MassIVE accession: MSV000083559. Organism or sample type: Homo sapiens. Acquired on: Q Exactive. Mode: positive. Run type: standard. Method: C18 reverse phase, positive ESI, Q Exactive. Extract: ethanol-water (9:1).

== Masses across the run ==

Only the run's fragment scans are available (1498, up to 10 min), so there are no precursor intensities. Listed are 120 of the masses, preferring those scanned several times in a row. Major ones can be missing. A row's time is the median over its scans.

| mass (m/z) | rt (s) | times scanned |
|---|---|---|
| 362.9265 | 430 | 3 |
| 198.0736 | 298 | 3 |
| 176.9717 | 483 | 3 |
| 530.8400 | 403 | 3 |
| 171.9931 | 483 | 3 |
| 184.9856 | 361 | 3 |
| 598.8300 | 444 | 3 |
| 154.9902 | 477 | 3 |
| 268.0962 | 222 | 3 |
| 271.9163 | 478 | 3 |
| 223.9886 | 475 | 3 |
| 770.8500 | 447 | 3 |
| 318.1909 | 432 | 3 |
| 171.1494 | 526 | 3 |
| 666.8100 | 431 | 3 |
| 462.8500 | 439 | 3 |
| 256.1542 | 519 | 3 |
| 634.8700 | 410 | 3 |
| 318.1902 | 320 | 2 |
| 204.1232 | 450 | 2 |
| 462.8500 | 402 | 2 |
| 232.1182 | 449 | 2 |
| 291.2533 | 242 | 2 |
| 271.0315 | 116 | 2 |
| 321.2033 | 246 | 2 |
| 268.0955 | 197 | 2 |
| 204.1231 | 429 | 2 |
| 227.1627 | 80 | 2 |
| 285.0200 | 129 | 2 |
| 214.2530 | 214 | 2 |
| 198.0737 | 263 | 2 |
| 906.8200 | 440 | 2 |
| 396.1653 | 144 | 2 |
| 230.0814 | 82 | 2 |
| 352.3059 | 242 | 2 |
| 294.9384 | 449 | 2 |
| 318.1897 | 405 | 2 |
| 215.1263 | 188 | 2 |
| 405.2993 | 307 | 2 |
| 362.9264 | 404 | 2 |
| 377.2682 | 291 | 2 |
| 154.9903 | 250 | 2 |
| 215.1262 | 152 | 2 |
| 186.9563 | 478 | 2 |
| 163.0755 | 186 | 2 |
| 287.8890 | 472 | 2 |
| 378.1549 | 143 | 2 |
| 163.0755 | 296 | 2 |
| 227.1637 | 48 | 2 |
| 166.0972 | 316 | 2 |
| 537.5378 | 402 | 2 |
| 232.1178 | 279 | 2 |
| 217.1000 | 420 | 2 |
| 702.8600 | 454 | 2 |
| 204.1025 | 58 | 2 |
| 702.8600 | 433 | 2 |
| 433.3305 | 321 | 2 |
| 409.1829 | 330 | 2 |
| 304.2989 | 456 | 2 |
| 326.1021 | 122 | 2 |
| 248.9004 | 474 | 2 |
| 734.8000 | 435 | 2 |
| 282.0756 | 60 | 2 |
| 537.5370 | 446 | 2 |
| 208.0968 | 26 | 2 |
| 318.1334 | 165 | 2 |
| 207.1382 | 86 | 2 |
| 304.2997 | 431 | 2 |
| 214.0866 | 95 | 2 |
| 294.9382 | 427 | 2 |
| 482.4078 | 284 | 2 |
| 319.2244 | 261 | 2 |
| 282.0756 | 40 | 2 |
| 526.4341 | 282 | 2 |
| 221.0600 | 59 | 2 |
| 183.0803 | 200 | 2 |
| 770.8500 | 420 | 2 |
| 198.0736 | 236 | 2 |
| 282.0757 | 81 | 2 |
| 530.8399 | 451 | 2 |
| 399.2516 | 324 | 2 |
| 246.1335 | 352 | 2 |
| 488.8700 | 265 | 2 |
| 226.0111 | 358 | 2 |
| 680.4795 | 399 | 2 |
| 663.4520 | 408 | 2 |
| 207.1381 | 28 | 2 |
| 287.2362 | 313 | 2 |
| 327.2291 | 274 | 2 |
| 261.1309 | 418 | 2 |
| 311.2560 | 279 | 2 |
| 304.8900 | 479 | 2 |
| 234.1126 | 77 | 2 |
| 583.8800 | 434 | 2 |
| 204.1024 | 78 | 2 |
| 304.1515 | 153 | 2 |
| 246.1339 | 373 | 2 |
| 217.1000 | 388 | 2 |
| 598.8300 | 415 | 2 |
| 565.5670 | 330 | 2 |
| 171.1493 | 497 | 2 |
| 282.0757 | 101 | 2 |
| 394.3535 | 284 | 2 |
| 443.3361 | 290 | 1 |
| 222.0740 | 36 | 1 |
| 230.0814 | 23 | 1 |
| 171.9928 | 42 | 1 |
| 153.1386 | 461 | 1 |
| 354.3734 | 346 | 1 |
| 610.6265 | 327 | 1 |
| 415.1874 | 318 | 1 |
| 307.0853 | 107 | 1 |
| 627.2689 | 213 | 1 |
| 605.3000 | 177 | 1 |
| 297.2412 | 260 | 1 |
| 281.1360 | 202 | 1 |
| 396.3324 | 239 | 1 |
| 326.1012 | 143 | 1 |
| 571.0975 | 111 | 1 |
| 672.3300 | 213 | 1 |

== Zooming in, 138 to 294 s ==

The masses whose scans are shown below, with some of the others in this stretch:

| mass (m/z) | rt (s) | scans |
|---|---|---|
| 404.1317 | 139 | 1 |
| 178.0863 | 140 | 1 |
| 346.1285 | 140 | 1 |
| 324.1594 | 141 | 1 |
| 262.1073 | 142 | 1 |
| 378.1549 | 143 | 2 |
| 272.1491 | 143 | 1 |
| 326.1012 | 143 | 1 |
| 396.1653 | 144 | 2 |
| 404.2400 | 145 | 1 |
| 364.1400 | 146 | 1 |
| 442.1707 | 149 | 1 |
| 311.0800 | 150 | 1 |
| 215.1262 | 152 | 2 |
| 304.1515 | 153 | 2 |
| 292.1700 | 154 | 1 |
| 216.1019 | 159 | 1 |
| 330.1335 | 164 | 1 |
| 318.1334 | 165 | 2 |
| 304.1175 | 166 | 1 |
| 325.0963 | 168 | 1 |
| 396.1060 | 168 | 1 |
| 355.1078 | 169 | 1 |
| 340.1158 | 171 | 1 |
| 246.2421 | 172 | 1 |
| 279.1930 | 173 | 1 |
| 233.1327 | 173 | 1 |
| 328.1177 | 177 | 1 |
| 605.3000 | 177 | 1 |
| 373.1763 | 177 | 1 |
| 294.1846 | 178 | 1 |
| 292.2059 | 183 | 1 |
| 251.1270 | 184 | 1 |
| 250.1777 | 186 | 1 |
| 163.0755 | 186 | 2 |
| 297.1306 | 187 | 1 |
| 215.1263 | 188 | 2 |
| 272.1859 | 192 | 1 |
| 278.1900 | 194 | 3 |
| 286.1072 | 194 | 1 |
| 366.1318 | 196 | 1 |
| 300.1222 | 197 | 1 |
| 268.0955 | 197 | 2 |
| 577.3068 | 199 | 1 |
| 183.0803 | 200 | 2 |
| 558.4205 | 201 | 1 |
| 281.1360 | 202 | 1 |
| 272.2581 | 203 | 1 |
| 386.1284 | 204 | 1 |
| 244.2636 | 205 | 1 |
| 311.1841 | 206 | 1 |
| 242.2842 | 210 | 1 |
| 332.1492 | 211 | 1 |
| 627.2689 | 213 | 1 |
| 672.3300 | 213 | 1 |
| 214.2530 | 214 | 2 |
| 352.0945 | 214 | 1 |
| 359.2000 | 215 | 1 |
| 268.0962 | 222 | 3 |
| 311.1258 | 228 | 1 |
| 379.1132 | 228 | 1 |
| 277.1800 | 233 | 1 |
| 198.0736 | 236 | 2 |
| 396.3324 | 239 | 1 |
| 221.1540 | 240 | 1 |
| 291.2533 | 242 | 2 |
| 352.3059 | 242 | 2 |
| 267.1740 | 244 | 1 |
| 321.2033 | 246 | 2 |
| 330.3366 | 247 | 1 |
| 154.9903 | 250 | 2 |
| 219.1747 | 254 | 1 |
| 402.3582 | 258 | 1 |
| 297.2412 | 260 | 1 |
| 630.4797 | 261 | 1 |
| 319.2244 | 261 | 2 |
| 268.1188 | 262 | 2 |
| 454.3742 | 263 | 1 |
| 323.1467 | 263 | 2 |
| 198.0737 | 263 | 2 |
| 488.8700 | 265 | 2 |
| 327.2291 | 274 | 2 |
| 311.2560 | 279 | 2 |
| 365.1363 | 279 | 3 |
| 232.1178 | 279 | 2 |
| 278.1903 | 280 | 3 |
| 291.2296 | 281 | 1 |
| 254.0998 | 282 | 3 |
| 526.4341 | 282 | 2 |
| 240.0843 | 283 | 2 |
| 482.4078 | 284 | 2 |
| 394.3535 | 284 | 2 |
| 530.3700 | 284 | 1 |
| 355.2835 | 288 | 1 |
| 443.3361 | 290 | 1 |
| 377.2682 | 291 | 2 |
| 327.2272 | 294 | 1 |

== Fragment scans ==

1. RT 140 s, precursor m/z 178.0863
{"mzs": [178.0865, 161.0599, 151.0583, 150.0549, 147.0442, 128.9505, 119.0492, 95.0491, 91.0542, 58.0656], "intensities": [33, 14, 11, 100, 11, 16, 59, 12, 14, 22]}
Composition C10H12NO2+; not identified further. Estimated probability 0.93.
Peaks:
- 58.0656 = C3H8N+
- 91.0542 = C7H7+ (loss of C3H5NO2)
- 95.0491 = C6H7O+ (loss of C4H5NO)
- 119.0492 = C8H7O+ (loss of C2H5NO)
- 147.0442 = C9H7O2+ (loss of CH5N)
- 150.0549 = C8H8NO2+ (loss of C2H4)
- 161.0599 = C10H9O2+ (loss of NH3)
- 178.0865 = C10H12NO2+ (precursor)

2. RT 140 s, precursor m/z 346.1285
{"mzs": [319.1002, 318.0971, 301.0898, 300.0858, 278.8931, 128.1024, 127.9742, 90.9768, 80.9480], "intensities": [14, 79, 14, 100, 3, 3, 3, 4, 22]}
C18H20NO6+; most likely C18H19NO6 as [M+H]+. No structure assigned. Estimated probability 0.95.
Peaks:
- 300.0858 = C16H14NO5+ (loss of C2H6O)
- 318.0971 = C16H16NO6+ (loss of C2H4)

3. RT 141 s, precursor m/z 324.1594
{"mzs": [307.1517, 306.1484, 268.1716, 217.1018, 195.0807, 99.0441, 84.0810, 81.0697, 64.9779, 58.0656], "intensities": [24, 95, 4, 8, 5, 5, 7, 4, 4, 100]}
C20H22NO3+; most likely C20H21NO3 as [M+H]+. No structure assigned. Estimated probability 0.87.
Peaks:
- 58.0656 = C3H8N+
- 81.0697 = C6H9+
- 84.0810 = C5H10N+
- 99.0441 = C5H7O2+
- 195.0807 = C14H11O+
- 217.1018 = C17H13+
- 306.1484 = C20H20NO2+ (loss of H2O)

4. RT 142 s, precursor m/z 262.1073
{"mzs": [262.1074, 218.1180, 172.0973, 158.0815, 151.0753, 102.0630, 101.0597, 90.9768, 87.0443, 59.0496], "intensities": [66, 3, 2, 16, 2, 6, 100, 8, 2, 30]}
Composition C14H16NO4+; not identified further. Estimated probability 0.91.
Peaks:
- 59.0496 = C3H7O+
- 101.0597 = C5H9O2+
- 158.0815 = C7H12NO3+
- 262.1074 = C14H16NO4+ (precursor)

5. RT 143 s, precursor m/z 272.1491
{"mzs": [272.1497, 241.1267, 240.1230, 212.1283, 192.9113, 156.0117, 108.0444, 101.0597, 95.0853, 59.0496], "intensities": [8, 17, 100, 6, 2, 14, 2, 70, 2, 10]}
C13H22NO5+; most likely C13H21NO5 as [M+H]+. No structure assigned. Estimated probability 0.94.
Peaks:
- 59.0496 = C3H7O+
- 101.0597 = C5H9O2+
- 212.1283 = C11H18NO3+ (loss of C2H4O2)
- 240.1230 = C12H18NO4+ (loss of CH4O)
- 272.1497 = C13H22NO5+ (precursor)
Chance of each structure for C13H21NO5 [M+H]+:
- C=CC(=O)N(CCCC(=O)OC)CCCC(=O)OC (0.10)
- something else (0.90)

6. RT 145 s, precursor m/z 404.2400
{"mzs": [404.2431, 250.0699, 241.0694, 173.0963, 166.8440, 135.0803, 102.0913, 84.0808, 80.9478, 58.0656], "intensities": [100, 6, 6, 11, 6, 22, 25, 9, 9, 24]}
Tentative composition C23H34NO5+. This scan alone may not settle the call. Estimated probability 0.73.
Peaks:
- 58.0656 = C3H8N+
- 84.0808 = C5H10N+
- 102.0913 = C5H12NO+
- 135.0803 = C9H11O+
- 173.0963 = C12H13O+
- 250.0699 = C12H12NO5+
- 404.2431 = C23H34NO5+ (precursor)
Chance of each structure for C23H33NO5 [M+H]+:
- CN(C)CC(O)COc1ccc(C(C)(C)c2ccc(OCC(O)CO)cc2)cc1 (in silico) (0.06)
- CCNCC(O)COc1ccc(C(C)(C)c2ccc(OCC(O)CO)cc2)cc1 (in silico) (0.06)
- something else (0.88)

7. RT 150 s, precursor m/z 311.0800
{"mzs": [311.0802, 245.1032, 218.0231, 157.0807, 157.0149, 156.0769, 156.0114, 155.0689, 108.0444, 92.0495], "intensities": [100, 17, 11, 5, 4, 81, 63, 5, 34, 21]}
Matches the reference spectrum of Sulfadimethoxine. Formula C12H14N4O4S, ion [M+H]+, structure COc1cc(NS(=O)(=O)c2ccc(N)cc2)nc(OC)n1. The isomer Sulfadoxine (COc1ncnc(NS(=O)(=O)c2ccc(N)cc2)c1OC) fits about as well.
Peaks:
- 92.0495 = C6H6N+
- 108.0444 = C6H6NO+
- 156.0114 = C6H6NO2S+
- 156.0769 = C6H10N3O2+
- 218.0231 = C6H8N3O4S+ (loss of C6H7N)
- 245.1032 = C12H13N4O2+ (loss of H2O2S)
- 311.0802 = C12H15N4O4S+ (precursor)

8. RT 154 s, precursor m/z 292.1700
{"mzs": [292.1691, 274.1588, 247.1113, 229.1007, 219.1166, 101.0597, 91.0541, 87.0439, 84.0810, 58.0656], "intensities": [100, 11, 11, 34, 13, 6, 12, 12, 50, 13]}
C20H22NO+; most likely C20H21NO as [M+H]+. No structure assigned. Estimated probability 0.89.
Peaks:
- 58.0656 = C3H8N+
- 84.0810 = C5H10N+
- 91.0541 = C7H7+
- 219.1166 = C17H15+ (loss of C3H7NO)
- 229.1007 = C18H13+
- 247.1113 = C18H15O+ (loss of C2H7N)
- 274.1588 = C20H20N+ (loss of H2O)
- 292.1691 = C20H22NO+ (precursor)

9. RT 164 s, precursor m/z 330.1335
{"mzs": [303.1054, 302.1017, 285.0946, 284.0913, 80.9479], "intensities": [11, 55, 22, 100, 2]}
C18H20NO5+; most likely C18H19NO5 as [M+H]+. No structure assigned. Estimated probability 0.98.
Peaks:
- 284.0913 = C16H14NO4+ (loss of C2H6O)
- 302.1017 = C16H16NO5+ (loss of C2H4)

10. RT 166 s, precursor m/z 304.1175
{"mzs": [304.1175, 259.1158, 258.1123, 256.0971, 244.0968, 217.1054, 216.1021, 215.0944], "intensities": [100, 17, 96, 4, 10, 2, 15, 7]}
C16H18NO5+; most likely C16H17NO5 as [M+H]+. No structure assigned. Estimated probability 0.91.
Peaks:
- 216.1021 = C13H14NO2+ (loss of C3H4O3)
- 244.0968 = C14H14NO3+ (loss of C2H4O2)
- 256.0971 = C15H14NO3+ (loss of CH4O2)
- 258.1123 = C15H16NO3+ (loss of CH2O2)
- 304.1175 = C16H18NO5+ (precursor)

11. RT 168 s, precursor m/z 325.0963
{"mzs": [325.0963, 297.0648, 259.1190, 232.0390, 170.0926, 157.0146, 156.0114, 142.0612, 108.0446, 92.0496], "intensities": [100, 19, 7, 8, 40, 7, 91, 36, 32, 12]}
C13H17N4O4S+; most likely C13H16N4O4S as [M+H]+. No structure assigned. Estimated probability 1.00.
Peaks:
- 92.0496 = C6H6N+
- 108.0446 = C6H6NO+
- 142.0612 = C5H8N3O2+
- 156.0114 = C6H6NO2S+
- 170.0926 = C7H12N3O2+
- 232.0390 = C7H10N3O4S+ (loss of C6H7N)
- 259.1190 = C13H15N4O2+ (loss of H2O2S)
- 297.0648 = C11H13N4O4S+ (loss of C2H4)
- 325.0963 = C13H17N4O4S+ (precursor)
Chance of each structure for C13H16N4O4S [M+H]+:
- CCOc1nc(NS(=O)(=O)c2ccc(N)cc2)cc(OC)n1 (in silico) (0.09)
- CCOc1cc(NS(=O)(=O)c2ccc(N)cc2)nc(OC)n1 (in silico) (0.05)
- CCOc1cc(OC)nc(NS(=O)(=O)c2ccc(N)cc2)n1 (in silico) (0.03)
- something else (0.83)

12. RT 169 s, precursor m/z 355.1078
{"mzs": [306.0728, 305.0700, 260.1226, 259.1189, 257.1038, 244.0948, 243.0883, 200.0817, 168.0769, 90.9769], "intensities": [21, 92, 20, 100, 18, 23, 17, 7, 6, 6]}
C14H19N4O5S+; most likely C14H18N4O5S as [M+H]+. No structure assigned. Estimated probability 0.95.
Peaks:
- 168.0769 = C7H10N3O2+
- 200.0817 = C11H10N3O+
- 243.0883 = C12H11N4O2+
- 244.0948 = C12H12N4O2+•
- 257.1038 = C13H13N4O2+
- 259.1189 = C13H15N4O2+ (loss of CH4O3S)
- 305.0700 = C13H13N4O3S+

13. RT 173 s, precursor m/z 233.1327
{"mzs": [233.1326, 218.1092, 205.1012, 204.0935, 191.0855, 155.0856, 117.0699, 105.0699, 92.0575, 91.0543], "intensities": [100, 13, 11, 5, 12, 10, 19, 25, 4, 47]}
Composition C18H17+; not identified further. Estimated probability 1.00.
Peaks:
- 91.0543 = C7H7+
- 105.0699 = C8H9+
- 117.0699 = C9H9+
- 155.0856 = C12H11+ (loss of C6H6)
- 191.0855 = C15H11+ (loss of C3H6)
- 204.0935 = C16H12+•
- 205.1012 = C16H13+ (loss of C2H4)
- 218.1092 = C17H14+•
- 233.1326 = C18H17+ (precursor)

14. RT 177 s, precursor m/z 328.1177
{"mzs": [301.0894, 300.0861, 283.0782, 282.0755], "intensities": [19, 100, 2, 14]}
C18H18NO5+; most likely C18H17NO5 as [M+H]+. No structure assigned. Estimated probability 0.94.
Peaks:
- 282.0755 = C16H12NO4+ (loss of C2H6O)
- 300.0861 = C16H14NO5+ (loss of C2H4)

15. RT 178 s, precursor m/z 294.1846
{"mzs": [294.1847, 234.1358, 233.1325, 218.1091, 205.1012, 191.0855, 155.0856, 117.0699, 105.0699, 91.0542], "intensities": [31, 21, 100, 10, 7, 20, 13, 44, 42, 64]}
Composition C20H24NO+; not identified further. Estimated probability 1.00.
Peaks:
- 91.0542 = C7H7+
- 105.0699 = C8H9+
- 117.0699 = C9H9+
- 155.0856 = C12H11+
- 191.0855 = C15H11+
- 205.1012 = C16H13+ (loss of C4H11NO)
- 233.1325 = C18H17+ (loss of C2H7NO)
- 294.1847 = C20H24NO+ (precursor)

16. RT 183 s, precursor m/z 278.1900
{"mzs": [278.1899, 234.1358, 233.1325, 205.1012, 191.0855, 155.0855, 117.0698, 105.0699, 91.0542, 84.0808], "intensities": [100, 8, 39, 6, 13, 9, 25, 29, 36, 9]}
Putatively Amitriptyline (C20H23N, [M+H]+): CN(C)CCC=C1c2ccccc2CCc2ccccc21.
Peaks:
- 84.0808 = C5H10N+
- 91.0542 = C7H7+ benzyl/tropylium
- 105.0699 = C8H9+
- 117.0698 = C9H9+
- 155.0855 = C12H11+
- 191.0855 = C15H11+ (loss of C5H13N)
- 205.1012 = C16H13+ (loss of C4H11N)
- 233.1325 = C18H17+ (loss of C2H7N)
- 278.1899 = C20H24N+ (precursor)

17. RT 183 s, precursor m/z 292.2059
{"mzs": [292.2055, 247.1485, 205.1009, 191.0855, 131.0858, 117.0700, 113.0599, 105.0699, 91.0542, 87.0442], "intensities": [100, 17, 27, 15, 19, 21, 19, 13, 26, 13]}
C21H26N+; most likely C21H25N as [M+H]+. No structure assigned. Estimated probability 0.96.
Peaks:
- 91.0542 = C7H7+
- 105.0699 = C8H9+
- 117.0700 = C9H9+
- 131.0858 = C10H11+
- 191.0855 = C15H11+
- 205.1009 = C16H13+ (loss of C5H13N)
- 247.1485 = C19H19+ (loss of C2H7N)
- 292.2055 = C21H26N+ (precursor)
Chance of each structure for C21H25N [M+H]+:
- Melitracen, CN(C)CCC=C1c2ccccc2C(C)(C)c2ccccc21 (0.17)
- CN(C)CCC=C1C=CC2=C(CCC=C2)Cc2ccccc21 (0.17)
- CC1Cc2ccccc2C(=CCCN(C)C)c2ccccc21 (0.11)
- CN(C)CCCC1c2ccccc2C2CC2c2ccccc21 (0.05)
- something else (0.50)

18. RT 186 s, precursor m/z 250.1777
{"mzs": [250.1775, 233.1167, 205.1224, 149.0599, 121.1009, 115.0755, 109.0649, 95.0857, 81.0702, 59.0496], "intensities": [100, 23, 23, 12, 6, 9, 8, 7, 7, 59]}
Composition C13H25NNaO2+; not identified further. Another ion of the same compound would help confirm this. Estimated probability 0.97.
Peaks:
- 59.0496 = C3H7O+
- 81.0702 = C6H9+
- 95.0857 = C7H11+
- 109.0649 = C7H9O+
- 115.0755 = C6H11O2+
- 121.1009 = C9H13+
- 250.1775 = C13H25NNaO2+ (precursor)

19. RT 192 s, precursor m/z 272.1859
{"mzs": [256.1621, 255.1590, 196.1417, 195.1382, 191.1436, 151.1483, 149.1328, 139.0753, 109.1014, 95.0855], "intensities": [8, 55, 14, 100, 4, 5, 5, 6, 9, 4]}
Composition C14H26NO4+; not identified further. Estimated probability 1.00.
Peaks:
- 109.1014 = C8H13+
- 139.0753 = C8H11O2+
- 149.1328 = C11H17+
- 151.1483 = C11H19+
- 195.1382 = C12H19O2+ (loss of C2H7NO2)
- 255.1590 = C14H23O4+ (loss of NH3)

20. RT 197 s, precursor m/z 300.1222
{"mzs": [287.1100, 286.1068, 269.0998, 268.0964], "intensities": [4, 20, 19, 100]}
C17H18NO4+; most likely C17H17NO4 as [M+H]+. No structure assigned. Estimated probability 0.99.
Peaks:
- 268.0964 = C16H14NO3+ (loss of CH4O)
- 286.1068 = C16H16NO4+ (loss of CH2)
Chance of each structure for C17H17NO4 [M+H]+:
- COC(=O)c1cc2cc3c4c(c2oc1=O)CCCN4CCC3 (in silico) (0.20)
- something else (0.80)

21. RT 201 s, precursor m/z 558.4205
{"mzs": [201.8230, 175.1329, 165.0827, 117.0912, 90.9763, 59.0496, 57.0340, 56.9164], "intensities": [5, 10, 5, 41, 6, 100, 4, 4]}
[M+NH4]+ of C27H56O10: PPG (9), CC(O)COC(C)COC(C)COC(C)COC(C)COC(C)COC(C)COC(C)COC(C)CO. Estimated probability 0.97.
Peaks:
- 57.0340 = C3H5O+
- 59.0496 = C3H7O+
- 117.0912 = C6H13O2+
- 175.1329 = C9H19O3+
Chance of each structure for C27H56O10 [M+NH4]+:
- PPG (9), CC(O)COC(C)COC(C)COC(C)COC(C)COC(C)COC(C)COC(C)COC(C)CO (0.97)
- something else (0.03)

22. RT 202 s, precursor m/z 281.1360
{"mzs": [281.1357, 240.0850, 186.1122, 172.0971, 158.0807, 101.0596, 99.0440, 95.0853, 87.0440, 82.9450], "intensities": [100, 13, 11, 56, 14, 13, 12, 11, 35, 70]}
By mass alone: 95.0853 C7H11+, 87.0440 C4H7O2+.

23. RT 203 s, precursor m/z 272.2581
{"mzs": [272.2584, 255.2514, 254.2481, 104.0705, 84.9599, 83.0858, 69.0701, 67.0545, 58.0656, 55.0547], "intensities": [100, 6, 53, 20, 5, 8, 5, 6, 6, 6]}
Composition C16H34NO2+; not identified further. Estimated probability 1.00.
Peaks:
- 55.0547 = C4H7+
- 58.0656 = C3H8N+
- 67.0545 = C5H7+
- 69.0701 = C5H9+
- 83.0858 = C6H11+
- 104.0705 = C4H10NO2+
- 254.2481 = C16H32NO+ (loss of H2O)
- 272.2584 = C16H34NO2+ (precursor)

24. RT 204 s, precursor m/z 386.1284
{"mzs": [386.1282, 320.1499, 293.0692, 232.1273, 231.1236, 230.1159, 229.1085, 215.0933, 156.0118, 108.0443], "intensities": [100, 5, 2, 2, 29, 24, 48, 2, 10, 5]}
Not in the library, but it fragments like Sulfapyrazole (Cc1cc(NS(=O)(=O)c2ccc(N)cc2)n(-c2ccccc2)n1) offset by +57.0215 = +C2H3NO. That gives C18H19N5O3S ([M+H]+). The link is tentative.
Peaks:
- 108.0443 = C6H6NO+
- 156.0118 = C6H6NO2S+
- 215.0933 = C11H11N4O+
- 229.1085 = C12H13N4O+
- 230.1159 = C12H14N4O+•
- 231.1236 = C12H15N4O+
- 293.0692 = C12H13N4O3S+ (loss of C6H7N)
- 386.1282 = C18H20N5O3S+ (precursor)

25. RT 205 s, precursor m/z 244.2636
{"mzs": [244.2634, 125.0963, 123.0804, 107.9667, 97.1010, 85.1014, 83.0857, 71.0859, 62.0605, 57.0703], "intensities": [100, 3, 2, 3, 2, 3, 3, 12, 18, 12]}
C15H34NO+; most likely C15H33NO as [M+H]+. No structure assigned. Estimated probability 0.93.
Peaks:
- 57.0703 = C4H9+
- 62.0605 = C2H8NO+
- 71.0859 = C5H11+
- 83.0857 = C6H11+
- 85.1014 = C6H13+
- 97.1010 = C7H13+
- 244.2634 = C15H34NO+ (precursor)
Chance of each structure for C15H33NO [M+H]+:
- 2-(tridecan-2-ylamino)ethanol, CCCCCCCCCCCC(C)NCCO (0.15)
- something else (0.85)

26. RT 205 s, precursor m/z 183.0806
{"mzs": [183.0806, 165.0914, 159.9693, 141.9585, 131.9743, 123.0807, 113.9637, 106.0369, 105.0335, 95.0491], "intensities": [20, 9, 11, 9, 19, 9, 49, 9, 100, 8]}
[M+H]+ of C13H10O: Benzophenone, O=C(c1ccccc1)c1ccccc1. Estimated probability 0.94.
Peaks:
- 95.0491 = C6H7O+ (loss of C7H4)
- 105.0335 = C7H5O+ benzoyl
- 183.0806 = C13H11O+ (precursor)
Chance of each structure for C13H10O [M+H]+:
- Benzophenone, O=C(c1ccccc1)c1ccccc1 (0.94)
- something else (0.06)

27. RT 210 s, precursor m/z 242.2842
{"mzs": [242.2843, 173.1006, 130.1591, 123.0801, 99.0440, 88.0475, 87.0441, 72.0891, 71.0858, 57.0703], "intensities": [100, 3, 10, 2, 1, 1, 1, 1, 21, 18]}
Composition C16H36N+; not identified further. Estimated probability 1.00.
Peaks:
- 57.0703 = C4H9+
- 71.0858 = C5H11+
- 130.1591 = C8H20N+
- 242.2843 = C16H36N+ (precursor)

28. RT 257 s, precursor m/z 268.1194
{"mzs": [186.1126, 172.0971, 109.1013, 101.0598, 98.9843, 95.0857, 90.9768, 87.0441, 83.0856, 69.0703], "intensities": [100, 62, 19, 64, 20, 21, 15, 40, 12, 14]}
Tentative composition C13H18NO5+. This spectrum alone may not be enough to confirm it. Estimated probability 0.62.
Peaks:
- 69.0703 = C5H9+
- 83.0856 = C6H11+
- 87.0441 = C4H7O2+
- 95.0857 = C7H11+
- 101.0598 = C5H9O2+
- 109.1013 = C8H13+
- 172.0971 = C8H14NO3+ (loss of C5H4O2)
- 186.1126 = C9H16NO3+ (loss of C4H2O2)

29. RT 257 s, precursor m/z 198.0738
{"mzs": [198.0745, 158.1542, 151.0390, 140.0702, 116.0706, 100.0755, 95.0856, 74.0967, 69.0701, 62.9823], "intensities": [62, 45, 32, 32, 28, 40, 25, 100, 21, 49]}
By mass alone: 116.0706 C5H10NO2+, 74.0967 C4H12N+, 69.0701 C5H9+.

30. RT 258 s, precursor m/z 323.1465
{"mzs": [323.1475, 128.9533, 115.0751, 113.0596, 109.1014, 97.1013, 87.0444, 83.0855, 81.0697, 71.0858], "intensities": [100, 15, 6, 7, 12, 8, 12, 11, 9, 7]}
C15H24NaO6+; most likely C15H24O6 as [M+Na]+. No structure assigned. Another ion of the same compound would help confirm this. Estimated probability 0.74.
Peaks:
- 71.0858 = C5H11+
- 81.0697 = C6H9+
- 83.0855 = C6H11+
- 87.0444 = C4H7O2+
- 97.1013 = C7H13+
- 109.1014 = C8H13+
- 113.0596 = C6H9O2+
- 115.0751 = C6H11O2+
- 323.1475 = C15H24NaO6+ (precursor)

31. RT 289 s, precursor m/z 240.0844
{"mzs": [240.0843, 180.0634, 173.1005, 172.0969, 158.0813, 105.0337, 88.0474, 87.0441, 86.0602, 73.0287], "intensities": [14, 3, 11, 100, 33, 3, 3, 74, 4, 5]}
C9H15NNaO5+; most likely C9H15NO5 as [M+Na]+. No structure assigned. Another ion of the same compound would help confirm this. Estimated probability 0.77.
Peaks:
- 73.0287 = C3H5O2+
- 86.0602 = C4H8NO+
- 87.0441 = C4H7O2+
- 158.0813 = C7H12NO3+ (loss of C2H3NaO2)
- 172.0969 = C8H14NO3+ (loss of CHNaO2)
- 240.0843 = C9H15NNaO5+ (precursor)

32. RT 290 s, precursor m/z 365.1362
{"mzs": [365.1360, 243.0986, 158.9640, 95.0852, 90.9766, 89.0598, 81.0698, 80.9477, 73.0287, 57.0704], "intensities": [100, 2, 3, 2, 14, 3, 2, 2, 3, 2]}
Composition C20H22NaO5+; not identified further. Another ion of the same compound would help confirm this.

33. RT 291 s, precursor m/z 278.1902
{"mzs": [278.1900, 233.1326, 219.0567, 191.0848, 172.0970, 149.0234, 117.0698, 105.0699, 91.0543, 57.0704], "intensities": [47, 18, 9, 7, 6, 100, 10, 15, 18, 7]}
Composition C20H24N+; not identified further.

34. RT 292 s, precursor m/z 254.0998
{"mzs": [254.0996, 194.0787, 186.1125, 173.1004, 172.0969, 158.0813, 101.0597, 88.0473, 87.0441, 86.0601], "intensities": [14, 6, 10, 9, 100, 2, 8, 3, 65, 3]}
[M+Na]+ of C10H17NO5; best candidate, uncertain: 2-[acetyl(2-acetyloxyethyl)amino]ethyl acetate, CC(=O)OCCN(CCOC(C)=O)C(C)=O. Estimated probability 0.65.
Peaks:
- 87.0441 = C4H7O2+
- 101.0597 = C5H9O2+
- 172.0969 = C8H14NO3+ (loss of C2H3NaO2)
- 186.1125 = C9H16NO3+ (loss of CHNaO2)
- 194.0787 = C8H13NNaO3+ (loss of C2H4O2)
- 254.0996 = C10H17NNaO5+ (precursor)
Chance of each structure for C10H17NO5 [M+Na]+:
- 2-[acetyl(2-acetyloxyethyl)amino]ethyl acetate, CC(=O)OCCN(CCOC(C)=O)C(C)=O (0.65)
- something else (0.35)

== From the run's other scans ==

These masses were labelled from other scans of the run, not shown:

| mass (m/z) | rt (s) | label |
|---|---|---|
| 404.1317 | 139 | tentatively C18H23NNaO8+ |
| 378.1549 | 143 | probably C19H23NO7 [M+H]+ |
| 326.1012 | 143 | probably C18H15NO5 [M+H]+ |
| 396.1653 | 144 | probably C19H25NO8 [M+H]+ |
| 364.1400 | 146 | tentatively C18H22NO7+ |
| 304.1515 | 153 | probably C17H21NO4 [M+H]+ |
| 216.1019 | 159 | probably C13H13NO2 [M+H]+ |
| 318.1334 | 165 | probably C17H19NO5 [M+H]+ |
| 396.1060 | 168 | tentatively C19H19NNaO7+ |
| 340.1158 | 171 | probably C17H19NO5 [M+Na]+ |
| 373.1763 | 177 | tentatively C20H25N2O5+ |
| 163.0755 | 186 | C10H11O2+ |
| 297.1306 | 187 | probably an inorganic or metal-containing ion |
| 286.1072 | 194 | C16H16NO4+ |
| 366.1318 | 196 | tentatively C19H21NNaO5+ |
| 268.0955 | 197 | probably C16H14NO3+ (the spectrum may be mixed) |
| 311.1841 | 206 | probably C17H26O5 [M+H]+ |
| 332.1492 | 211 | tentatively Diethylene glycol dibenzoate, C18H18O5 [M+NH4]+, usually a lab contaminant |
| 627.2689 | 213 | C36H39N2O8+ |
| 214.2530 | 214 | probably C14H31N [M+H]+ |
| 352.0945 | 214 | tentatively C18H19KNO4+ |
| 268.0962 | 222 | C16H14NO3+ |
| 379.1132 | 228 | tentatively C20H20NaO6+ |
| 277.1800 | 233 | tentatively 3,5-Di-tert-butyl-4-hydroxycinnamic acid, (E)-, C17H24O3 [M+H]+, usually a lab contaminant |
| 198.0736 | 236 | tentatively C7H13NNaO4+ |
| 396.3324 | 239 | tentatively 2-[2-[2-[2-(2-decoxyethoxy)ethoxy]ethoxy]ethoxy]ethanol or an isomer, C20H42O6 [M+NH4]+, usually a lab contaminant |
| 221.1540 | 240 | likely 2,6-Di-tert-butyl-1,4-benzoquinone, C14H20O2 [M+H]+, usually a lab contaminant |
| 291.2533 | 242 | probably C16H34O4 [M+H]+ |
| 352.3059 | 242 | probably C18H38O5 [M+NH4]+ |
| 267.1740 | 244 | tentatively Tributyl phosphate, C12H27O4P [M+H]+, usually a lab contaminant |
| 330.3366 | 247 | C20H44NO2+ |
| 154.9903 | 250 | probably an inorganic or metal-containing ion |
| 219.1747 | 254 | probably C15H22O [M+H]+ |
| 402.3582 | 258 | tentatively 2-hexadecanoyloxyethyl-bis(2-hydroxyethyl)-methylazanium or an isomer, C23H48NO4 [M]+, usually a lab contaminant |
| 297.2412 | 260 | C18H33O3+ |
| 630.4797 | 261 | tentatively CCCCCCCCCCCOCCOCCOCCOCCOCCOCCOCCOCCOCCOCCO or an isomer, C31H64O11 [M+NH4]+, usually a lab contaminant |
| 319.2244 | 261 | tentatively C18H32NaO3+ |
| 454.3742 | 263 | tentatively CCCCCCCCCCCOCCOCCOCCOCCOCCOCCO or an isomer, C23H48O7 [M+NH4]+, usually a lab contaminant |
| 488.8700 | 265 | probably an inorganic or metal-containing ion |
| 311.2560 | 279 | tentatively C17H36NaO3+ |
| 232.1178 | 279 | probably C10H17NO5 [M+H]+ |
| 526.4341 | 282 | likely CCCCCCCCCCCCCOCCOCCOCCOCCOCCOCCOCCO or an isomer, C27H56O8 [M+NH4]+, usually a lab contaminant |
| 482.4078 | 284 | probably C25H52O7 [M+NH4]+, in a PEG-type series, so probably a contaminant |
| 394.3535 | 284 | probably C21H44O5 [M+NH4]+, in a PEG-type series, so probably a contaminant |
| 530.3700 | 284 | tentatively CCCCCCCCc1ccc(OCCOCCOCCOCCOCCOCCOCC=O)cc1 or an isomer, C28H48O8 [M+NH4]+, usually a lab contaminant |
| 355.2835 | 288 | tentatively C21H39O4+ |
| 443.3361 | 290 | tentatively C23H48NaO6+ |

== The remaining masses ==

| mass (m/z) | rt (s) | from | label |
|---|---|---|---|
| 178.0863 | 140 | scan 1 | C10H12NO2+ |
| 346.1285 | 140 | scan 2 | probably C18H19NO6 [M+H]+ |
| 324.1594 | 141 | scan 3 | probably C20H21NO3 [M+H]+ |
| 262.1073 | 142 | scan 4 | C14H16NO4+ |
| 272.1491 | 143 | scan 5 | probably C13H21NO5 [M+H]+ |
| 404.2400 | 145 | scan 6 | tentatively C23H34NO5+ |
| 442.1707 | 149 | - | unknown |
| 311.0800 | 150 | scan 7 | putatively Sulfadimethoxine or an isomer, C12H14N4O4S [M+H]+, often an added standard |
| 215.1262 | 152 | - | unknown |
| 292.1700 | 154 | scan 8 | probably C20H21NO [M+H]+ |
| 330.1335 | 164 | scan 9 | probably C18H19NO5 [M+H]+ |
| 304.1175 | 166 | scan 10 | probably C16H17NO5 [M+H]+ |
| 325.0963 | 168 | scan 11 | probably C13H16N4O4S [M+H]+ |
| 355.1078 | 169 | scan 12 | probably C14H18N4O5S [M+H]+ |
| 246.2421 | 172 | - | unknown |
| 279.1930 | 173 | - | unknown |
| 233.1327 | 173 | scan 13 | C18H17+ |
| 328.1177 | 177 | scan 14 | probably C18H17NO5 [M+H]+ |
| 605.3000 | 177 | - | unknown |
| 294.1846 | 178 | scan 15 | C20H24NO+ |
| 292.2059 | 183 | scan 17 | probably C21H25N [M+H]+ |
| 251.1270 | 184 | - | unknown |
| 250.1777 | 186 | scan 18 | probably C13H25NNaO2+ |
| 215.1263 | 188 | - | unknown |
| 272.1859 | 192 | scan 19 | C14H26NO4+ |
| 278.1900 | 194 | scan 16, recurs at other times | putatively Amitriptyline, C20H23N [M+H]+ (perhaps background, or a peak's tail) |
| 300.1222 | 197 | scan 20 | probably C17H17NO4 [M+H]+ |
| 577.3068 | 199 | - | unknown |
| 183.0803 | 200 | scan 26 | Benzophenone, C13H10O [M+H]+, usually a lab contaminant |
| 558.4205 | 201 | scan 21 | PPG (9), C27H56O10 [M+NH4]+, usually a lab contaminant |
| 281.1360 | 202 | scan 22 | unknown |
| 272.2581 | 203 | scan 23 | C16H34NO2+ |
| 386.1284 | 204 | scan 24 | probably C18H19N5O3S [M+H]+ |
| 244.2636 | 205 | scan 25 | probably C15H33NO [M+H]+ |
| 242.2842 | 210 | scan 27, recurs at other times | C16H36N+ (perhaps background, or a peak's tail) |
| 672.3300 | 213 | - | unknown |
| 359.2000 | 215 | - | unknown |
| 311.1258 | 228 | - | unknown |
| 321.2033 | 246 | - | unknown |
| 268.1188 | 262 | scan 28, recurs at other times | tentatively C13H18NO5+ (perhaps background, or a peak's tail) |
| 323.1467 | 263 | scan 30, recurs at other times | probably C15H24O6 [M+Na]+ (perhaps background, or a peak's tail) |
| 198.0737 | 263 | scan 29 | unknown |
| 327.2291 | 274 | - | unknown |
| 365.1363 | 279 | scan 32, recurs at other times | probably C20H22NaO5+ (perhaps background, or a peak's tail) |
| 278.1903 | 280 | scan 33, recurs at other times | probably C20H24N+ (perhaps background, or a peak's tail) |
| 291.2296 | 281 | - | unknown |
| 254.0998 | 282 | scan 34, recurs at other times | tentatively 2-[acetyl(2-acetyloxyethyl)amino]ethyl acetate, C10H17NO5 [M+Na]+, usually a lab contaminant (perhaps background, or a peak's tail) |
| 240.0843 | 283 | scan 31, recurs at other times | probably C9H15NO5 [M+Na]+ (perhaps background, or a peak's tail) |
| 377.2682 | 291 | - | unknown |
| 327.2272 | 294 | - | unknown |